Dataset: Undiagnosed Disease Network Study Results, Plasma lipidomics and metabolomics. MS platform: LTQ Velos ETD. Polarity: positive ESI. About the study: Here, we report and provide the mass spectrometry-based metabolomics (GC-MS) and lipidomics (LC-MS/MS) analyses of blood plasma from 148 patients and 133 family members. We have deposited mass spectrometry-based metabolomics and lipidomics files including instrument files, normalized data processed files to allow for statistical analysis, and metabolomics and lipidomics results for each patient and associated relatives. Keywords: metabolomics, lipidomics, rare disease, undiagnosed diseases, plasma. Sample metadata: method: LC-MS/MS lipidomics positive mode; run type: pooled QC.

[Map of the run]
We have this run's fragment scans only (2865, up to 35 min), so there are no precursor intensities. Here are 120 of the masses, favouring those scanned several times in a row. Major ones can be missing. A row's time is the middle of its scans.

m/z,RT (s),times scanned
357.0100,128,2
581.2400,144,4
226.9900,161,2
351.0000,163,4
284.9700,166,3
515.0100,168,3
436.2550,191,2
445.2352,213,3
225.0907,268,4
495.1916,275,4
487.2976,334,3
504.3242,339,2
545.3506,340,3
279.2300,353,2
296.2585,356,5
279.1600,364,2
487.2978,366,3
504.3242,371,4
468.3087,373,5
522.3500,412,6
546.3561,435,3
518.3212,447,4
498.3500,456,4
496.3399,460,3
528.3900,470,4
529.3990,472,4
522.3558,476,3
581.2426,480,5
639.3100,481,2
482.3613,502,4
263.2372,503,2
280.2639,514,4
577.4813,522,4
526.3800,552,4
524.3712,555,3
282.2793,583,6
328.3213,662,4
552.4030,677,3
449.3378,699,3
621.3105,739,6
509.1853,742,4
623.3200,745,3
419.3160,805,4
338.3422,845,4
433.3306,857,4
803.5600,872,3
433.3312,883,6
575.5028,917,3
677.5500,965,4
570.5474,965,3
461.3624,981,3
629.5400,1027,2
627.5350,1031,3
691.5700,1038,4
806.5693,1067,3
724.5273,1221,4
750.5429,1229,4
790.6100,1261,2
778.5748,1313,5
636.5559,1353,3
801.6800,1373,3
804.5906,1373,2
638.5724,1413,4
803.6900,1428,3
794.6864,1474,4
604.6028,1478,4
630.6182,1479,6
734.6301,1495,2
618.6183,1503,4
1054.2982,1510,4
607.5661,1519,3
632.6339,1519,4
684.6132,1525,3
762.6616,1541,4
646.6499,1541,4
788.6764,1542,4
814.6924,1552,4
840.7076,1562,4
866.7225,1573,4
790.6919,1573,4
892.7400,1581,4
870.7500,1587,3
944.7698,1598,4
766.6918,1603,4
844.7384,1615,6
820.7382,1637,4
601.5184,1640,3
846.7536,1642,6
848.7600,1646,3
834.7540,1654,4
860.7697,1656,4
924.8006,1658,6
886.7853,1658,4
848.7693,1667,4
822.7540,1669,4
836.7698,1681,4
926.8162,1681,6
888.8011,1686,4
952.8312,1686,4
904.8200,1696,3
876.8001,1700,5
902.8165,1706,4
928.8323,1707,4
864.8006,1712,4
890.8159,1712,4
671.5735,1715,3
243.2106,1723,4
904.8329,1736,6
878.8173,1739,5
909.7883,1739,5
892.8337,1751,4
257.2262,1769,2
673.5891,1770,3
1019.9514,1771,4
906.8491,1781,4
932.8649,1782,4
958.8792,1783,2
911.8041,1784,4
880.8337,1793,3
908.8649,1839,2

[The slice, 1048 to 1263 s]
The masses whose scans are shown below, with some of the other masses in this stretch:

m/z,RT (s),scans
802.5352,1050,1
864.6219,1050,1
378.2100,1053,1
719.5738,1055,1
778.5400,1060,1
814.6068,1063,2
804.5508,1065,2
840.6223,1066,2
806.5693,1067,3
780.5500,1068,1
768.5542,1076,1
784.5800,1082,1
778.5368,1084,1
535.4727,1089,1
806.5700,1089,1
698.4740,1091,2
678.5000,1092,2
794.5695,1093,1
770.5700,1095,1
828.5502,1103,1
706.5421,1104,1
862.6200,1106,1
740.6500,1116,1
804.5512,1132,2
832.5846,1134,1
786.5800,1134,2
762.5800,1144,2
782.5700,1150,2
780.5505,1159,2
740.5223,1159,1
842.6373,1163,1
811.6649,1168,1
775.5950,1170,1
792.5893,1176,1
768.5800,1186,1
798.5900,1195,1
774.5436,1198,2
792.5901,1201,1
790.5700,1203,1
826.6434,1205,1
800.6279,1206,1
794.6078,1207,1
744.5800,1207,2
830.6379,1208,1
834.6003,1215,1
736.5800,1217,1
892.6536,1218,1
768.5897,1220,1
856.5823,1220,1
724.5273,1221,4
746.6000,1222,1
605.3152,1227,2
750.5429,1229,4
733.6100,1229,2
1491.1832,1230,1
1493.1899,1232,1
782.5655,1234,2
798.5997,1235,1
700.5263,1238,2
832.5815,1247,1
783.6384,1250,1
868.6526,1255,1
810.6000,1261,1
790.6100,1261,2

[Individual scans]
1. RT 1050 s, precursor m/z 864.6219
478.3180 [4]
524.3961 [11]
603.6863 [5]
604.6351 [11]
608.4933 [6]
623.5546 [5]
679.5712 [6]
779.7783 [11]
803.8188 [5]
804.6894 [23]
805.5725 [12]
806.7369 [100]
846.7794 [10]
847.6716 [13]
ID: Ion formula probably C46H90NO11S+. This scan alone may not settle the call. Much of the strong signal is not assigned to this ion.

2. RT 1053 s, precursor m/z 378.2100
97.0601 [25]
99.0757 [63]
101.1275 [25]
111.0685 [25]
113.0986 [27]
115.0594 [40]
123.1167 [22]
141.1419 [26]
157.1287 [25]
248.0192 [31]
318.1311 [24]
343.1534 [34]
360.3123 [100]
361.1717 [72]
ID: Ion formula probably C17H32NO8+. This scan alone may not settle the call.

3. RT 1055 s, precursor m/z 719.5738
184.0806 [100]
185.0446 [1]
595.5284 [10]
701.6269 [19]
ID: Ion formula probably C39H80N2O7P+. This scan alone may not settle the call.

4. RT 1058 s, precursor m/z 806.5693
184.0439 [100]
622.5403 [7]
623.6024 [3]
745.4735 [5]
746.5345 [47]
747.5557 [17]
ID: C46H81NO8P+; most likely C46H80NO8P as [M+H]+. No structure assigned. Likely class: Glycerophospholipids.
Peaks:
747.5557 C44H78NO6P+•
622.5403 C38H72NO5+ (C8H9O3P lost)

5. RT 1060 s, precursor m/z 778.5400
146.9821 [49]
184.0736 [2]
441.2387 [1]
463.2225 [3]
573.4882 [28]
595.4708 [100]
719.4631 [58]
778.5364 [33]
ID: Ion formula probably C42H78NNaO8P+. Likely class: Glycerophospholipids.
Peaks:
778.5364 precursor
719.4631 C39H69NaO8P+ (C3H9N lost)
146.9821 C2H5NaO4P+

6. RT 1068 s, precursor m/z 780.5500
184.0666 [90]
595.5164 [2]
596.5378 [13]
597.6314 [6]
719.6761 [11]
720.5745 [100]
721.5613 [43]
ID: Ion formula probably C44H79NO8P+.

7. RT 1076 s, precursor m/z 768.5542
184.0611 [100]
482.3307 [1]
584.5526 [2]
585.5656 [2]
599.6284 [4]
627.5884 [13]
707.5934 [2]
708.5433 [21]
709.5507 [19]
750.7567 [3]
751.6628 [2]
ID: Ion formula probably C43H79NO8P+. This scan alone may not settle the call.
Peaks:
709.5507 C42H78O6P+ (CHNO2 lost)
184.0611 C8H10NO4+

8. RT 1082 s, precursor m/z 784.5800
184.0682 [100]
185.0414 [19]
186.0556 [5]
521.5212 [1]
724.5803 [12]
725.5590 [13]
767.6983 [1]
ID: Ion formula probably C44H83NO8P+. This scan alone may not settle the call. Much of the strong signal is not assigned to this ion.

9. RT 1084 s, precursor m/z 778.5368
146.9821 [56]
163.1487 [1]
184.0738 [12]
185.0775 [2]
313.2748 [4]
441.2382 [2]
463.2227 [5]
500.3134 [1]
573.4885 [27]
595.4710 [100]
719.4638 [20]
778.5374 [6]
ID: Ion formula probably C42H78NNaO8P+. Likely class: Glycerophospholipids.
Peaks:
778.5374 precursor
719.4638 C39H69NaO8P+ (C3H9N lost)
463.2227 C23H37NaO6P+
146.9821 C2H5NaO4P+

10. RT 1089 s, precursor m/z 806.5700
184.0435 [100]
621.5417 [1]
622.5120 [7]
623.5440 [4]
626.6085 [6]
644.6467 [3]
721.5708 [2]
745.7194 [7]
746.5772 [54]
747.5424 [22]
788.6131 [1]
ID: Ion formula probably C46H81NO8P+.

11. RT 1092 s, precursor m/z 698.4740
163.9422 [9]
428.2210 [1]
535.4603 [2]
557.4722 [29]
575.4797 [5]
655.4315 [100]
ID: C36H70NNaO8P+; most likely C36H70NO8P as [M+Na]+. No structure assigned. Likely class: Glycerophospholipids. This scan alone may not settle the call.
Peaks:
655.4315 C34H65NaO8P+ (C2H5N lost)
575.4797 C33H68O5P+ (C3H2NNaO3 lost)
557.4722 C33H66O4P+ (C3H4NNaO4 lost)

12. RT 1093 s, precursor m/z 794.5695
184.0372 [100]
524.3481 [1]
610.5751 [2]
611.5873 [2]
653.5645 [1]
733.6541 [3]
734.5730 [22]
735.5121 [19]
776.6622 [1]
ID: C45H81NO8P+; most likely C45H80NO8P as [M+H]+. No structure assigned. Likely class: Glycerophospholipids.
Peaks:
184.0372 C4H11NO5P+

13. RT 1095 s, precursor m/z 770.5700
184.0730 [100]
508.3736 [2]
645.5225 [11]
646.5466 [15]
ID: Ion formula probably C43H81NO8P+.
Peaks:
646.5466 C41H75O3P+•
645.5225 C37H74O6P+ (C6H7NO2 lost)
184.0730 C5H15NO4P+

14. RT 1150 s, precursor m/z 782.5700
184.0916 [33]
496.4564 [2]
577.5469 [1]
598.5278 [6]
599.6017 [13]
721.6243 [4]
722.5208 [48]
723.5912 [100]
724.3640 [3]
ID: Ion formula probably C44H81NO8P+. Much of the strong signal is not assigned to this ion.

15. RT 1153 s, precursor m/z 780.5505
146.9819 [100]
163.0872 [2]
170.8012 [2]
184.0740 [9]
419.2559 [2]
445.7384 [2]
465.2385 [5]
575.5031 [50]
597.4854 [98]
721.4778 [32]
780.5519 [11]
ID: C42H80NNaO8P+; most likely C42H80NO8P as [M+Na]+. No structure assigned. Likely class: Glycerophospholipids.
Peaks:
780.5519 precursor
721.4778 C39H71NaO8P+ (C3H9N lost)
465.2385 C23H39NaO6P+
146.9819 C2H5NaO4P+

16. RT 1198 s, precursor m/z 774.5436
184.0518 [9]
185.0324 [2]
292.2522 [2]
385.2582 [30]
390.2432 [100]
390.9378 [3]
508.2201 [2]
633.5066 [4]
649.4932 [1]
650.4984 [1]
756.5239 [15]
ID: Ion formula C45H77NO7P+; adduct and structure open. Likely class: Glycerophospholipids. This scan alone may not settle the call.
Peaks:
390.2432 C26H32NO2+

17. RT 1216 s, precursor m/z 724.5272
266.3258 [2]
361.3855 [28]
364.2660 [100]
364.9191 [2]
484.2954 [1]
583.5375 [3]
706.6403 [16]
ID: Ion formula probably C41H75NO7P+.

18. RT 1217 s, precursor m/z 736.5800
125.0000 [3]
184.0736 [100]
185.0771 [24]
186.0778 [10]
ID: Tentatively the lipid PC O-32:0;O (C40H82NO8P, [M+H]+).
Peaks:
184.0736 C5H15NO4P+

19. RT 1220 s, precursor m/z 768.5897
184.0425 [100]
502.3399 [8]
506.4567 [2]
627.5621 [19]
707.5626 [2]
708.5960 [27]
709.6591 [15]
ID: Ion formula probably C44H83NO7P+. This scan alone may not settle the call.

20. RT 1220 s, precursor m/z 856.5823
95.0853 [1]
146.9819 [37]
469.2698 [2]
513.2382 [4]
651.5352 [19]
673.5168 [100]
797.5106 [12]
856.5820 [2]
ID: Tentatively the lipid PC 40:6 (C48H84NO8P, [M+Na]+).
Peaks:
856.5820 precursor
797.5106 C45H75NaO8P+ (C3H9N lost)
513.2382 C27H39NaO6P+
146.9819 C2H5NaO4P+

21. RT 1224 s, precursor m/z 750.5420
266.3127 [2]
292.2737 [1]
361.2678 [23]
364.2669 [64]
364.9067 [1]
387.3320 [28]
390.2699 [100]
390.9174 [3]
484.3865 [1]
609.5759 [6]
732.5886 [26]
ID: Ion formula C43H77NO7P+; adduct and structure open. This scan alone may not settle the call.

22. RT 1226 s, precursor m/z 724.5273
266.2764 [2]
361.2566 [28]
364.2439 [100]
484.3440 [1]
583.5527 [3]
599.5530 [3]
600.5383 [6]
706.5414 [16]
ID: Ion formula probably C41H75NO7P+. This scan alone may not settle the call.

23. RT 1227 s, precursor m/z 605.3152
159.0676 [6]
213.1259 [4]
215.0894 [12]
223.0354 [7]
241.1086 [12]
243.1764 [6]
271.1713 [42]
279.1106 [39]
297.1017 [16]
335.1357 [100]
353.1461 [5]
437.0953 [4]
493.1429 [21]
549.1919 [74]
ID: Ion formula C33H51O6P2+; adduct and structure open. This scan alone may not settle the call.

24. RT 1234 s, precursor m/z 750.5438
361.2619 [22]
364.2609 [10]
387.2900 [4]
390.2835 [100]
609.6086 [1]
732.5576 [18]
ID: Ion formula probably C43H77NO7P+.

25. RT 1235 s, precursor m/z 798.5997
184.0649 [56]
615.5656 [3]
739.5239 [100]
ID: Ion formula probably C45H85NO8P+. Likely class: Glycerophospholipids. This scan alone may not settle the call.
Peaks:
739.5239 C42H76O8P+ (C3H9N lost)

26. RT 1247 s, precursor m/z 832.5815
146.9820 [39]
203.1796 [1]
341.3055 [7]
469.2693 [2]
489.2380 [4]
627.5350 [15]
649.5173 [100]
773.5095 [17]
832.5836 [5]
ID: Tentatively the lipid PC 38:4 (C46H84NO8P, [M+Na]+).
Peaks:
832.5836 precursor
773.5095 C43H75NaO8P+ (C3H9N lost)
489.2380 C25H39NaO6P+
341.3055 C21H41O3+
146.9820 C2H5NaO4P+

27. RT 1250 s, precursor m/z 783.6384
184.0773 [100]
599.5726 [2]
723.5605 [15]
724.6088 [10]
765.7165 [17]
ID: Ion formula probably C45H88N2O6P+. This scan alone may not settle the call.

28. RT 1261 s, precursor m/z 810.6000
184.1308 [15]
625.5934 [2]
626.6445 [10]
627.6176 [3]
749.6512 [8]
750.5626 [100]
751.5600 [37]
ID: Ion formula C46H85NO8P+; adduct and structure open.

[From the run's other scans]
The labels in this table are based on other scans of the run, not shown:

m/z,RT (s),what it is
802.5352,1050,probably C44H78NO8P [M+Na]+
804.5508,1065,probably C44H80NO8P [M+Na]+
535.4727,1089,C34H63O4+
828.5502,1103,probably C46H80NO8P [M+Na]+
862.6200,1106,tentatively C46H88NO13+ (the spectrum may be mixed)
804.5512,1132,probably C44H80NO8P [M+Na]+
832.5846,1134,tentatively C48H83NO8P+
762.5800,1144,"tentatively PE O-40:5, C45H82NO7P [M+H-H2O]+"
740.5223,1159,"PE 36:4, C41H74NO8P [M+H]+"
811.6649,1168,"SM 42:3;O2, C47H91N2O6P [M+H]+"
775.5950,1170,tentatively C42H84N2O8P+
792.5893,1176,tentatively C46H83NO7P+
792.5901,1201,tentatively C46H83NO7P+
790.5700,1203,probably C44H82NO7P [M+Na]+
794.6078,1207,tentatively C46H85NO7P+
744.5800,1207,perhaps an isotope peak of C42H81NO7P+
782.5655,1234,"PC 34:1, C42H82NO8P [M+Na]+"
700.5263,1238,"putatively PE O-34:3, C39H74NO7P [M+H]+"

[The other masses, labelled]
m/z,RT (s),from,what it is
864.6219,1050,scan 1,tentatively C46H90NO11S+ (the spectrum may be mixed)
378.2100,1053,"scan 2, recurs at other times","tentatively C17H32NO8+ (perhaps background, or a peak's tail)"
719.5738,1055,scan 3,tentatively C39H80N2O7P+
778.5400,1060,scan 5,tentatively C42H78NNaO8P+
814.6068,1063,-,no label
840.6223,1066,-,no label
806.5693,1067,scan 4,probably C46H80NO8P [M+H]+
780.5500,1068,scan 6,tentatively C44H79NO8P+
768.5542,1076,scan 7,tentatively C43H79NO8P+
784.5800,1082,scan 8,tentatively C44H83NO8P+ (the spectrum may be mixed)
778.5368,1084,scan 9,tentatively C42H78NNaO8P+
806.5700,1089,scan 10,tentatively C46H81NO8P+
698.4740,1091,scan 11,probably C36H70NO8P [M+Na]+
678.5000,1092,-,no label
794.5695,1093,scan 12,probably C45H80NO8P [M+H]+
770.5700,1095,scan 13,tentatively C43H81NO8P+
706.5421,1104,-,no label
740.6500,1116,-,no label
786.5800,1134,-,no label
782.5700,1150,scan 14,tentatively C44H81NO8P+ (the spectrum may be mixed)
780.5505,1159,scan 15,probably C42H80NO8P [M+Na]+
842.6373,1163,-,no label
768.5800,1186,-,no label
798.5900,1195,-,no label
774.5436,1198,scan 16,probably C45H77NO7P+
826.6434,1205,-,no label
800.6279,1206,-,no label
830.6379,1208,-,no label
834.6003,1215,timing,probably [M+H]+ of the molecule that gives 856.5823 (tentatively PC 40:6)
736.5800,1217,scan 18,"tentatively PC O-32:0;O, C40H82NO8P [M+H]+"
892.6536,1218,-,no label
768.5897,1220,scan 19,tentatively C44H83NO7P+
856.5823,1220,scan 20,"tentatively PC 40:6, C48H84NO8P [M+Na]+"
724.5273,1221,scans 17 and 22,tentatively C41H75NO7P+
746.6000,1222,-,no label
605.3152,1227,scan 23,probably C33H51O6P2+
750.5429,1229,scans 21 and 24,probably C43H77NO7P+
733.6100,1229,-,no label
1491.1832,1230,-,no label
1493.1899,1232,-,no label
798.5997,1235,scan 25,tentatively C45H85NO8P+
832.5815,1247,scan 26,"tentatively PC 38:4, C46H84NO8P [M+Na]+"
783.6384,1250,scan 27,tentatively C45H88N2O6P+
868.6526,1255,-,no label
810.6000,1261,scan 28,probably C46H85NO8P+
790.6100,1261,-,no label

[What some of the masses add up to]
- At 1220 s, 2 masses probably come from one molecule, tentatively PC 40:6 (C48H84NO8P): 856.5823 [M+Na]+ and 834.6003 [M+H]+.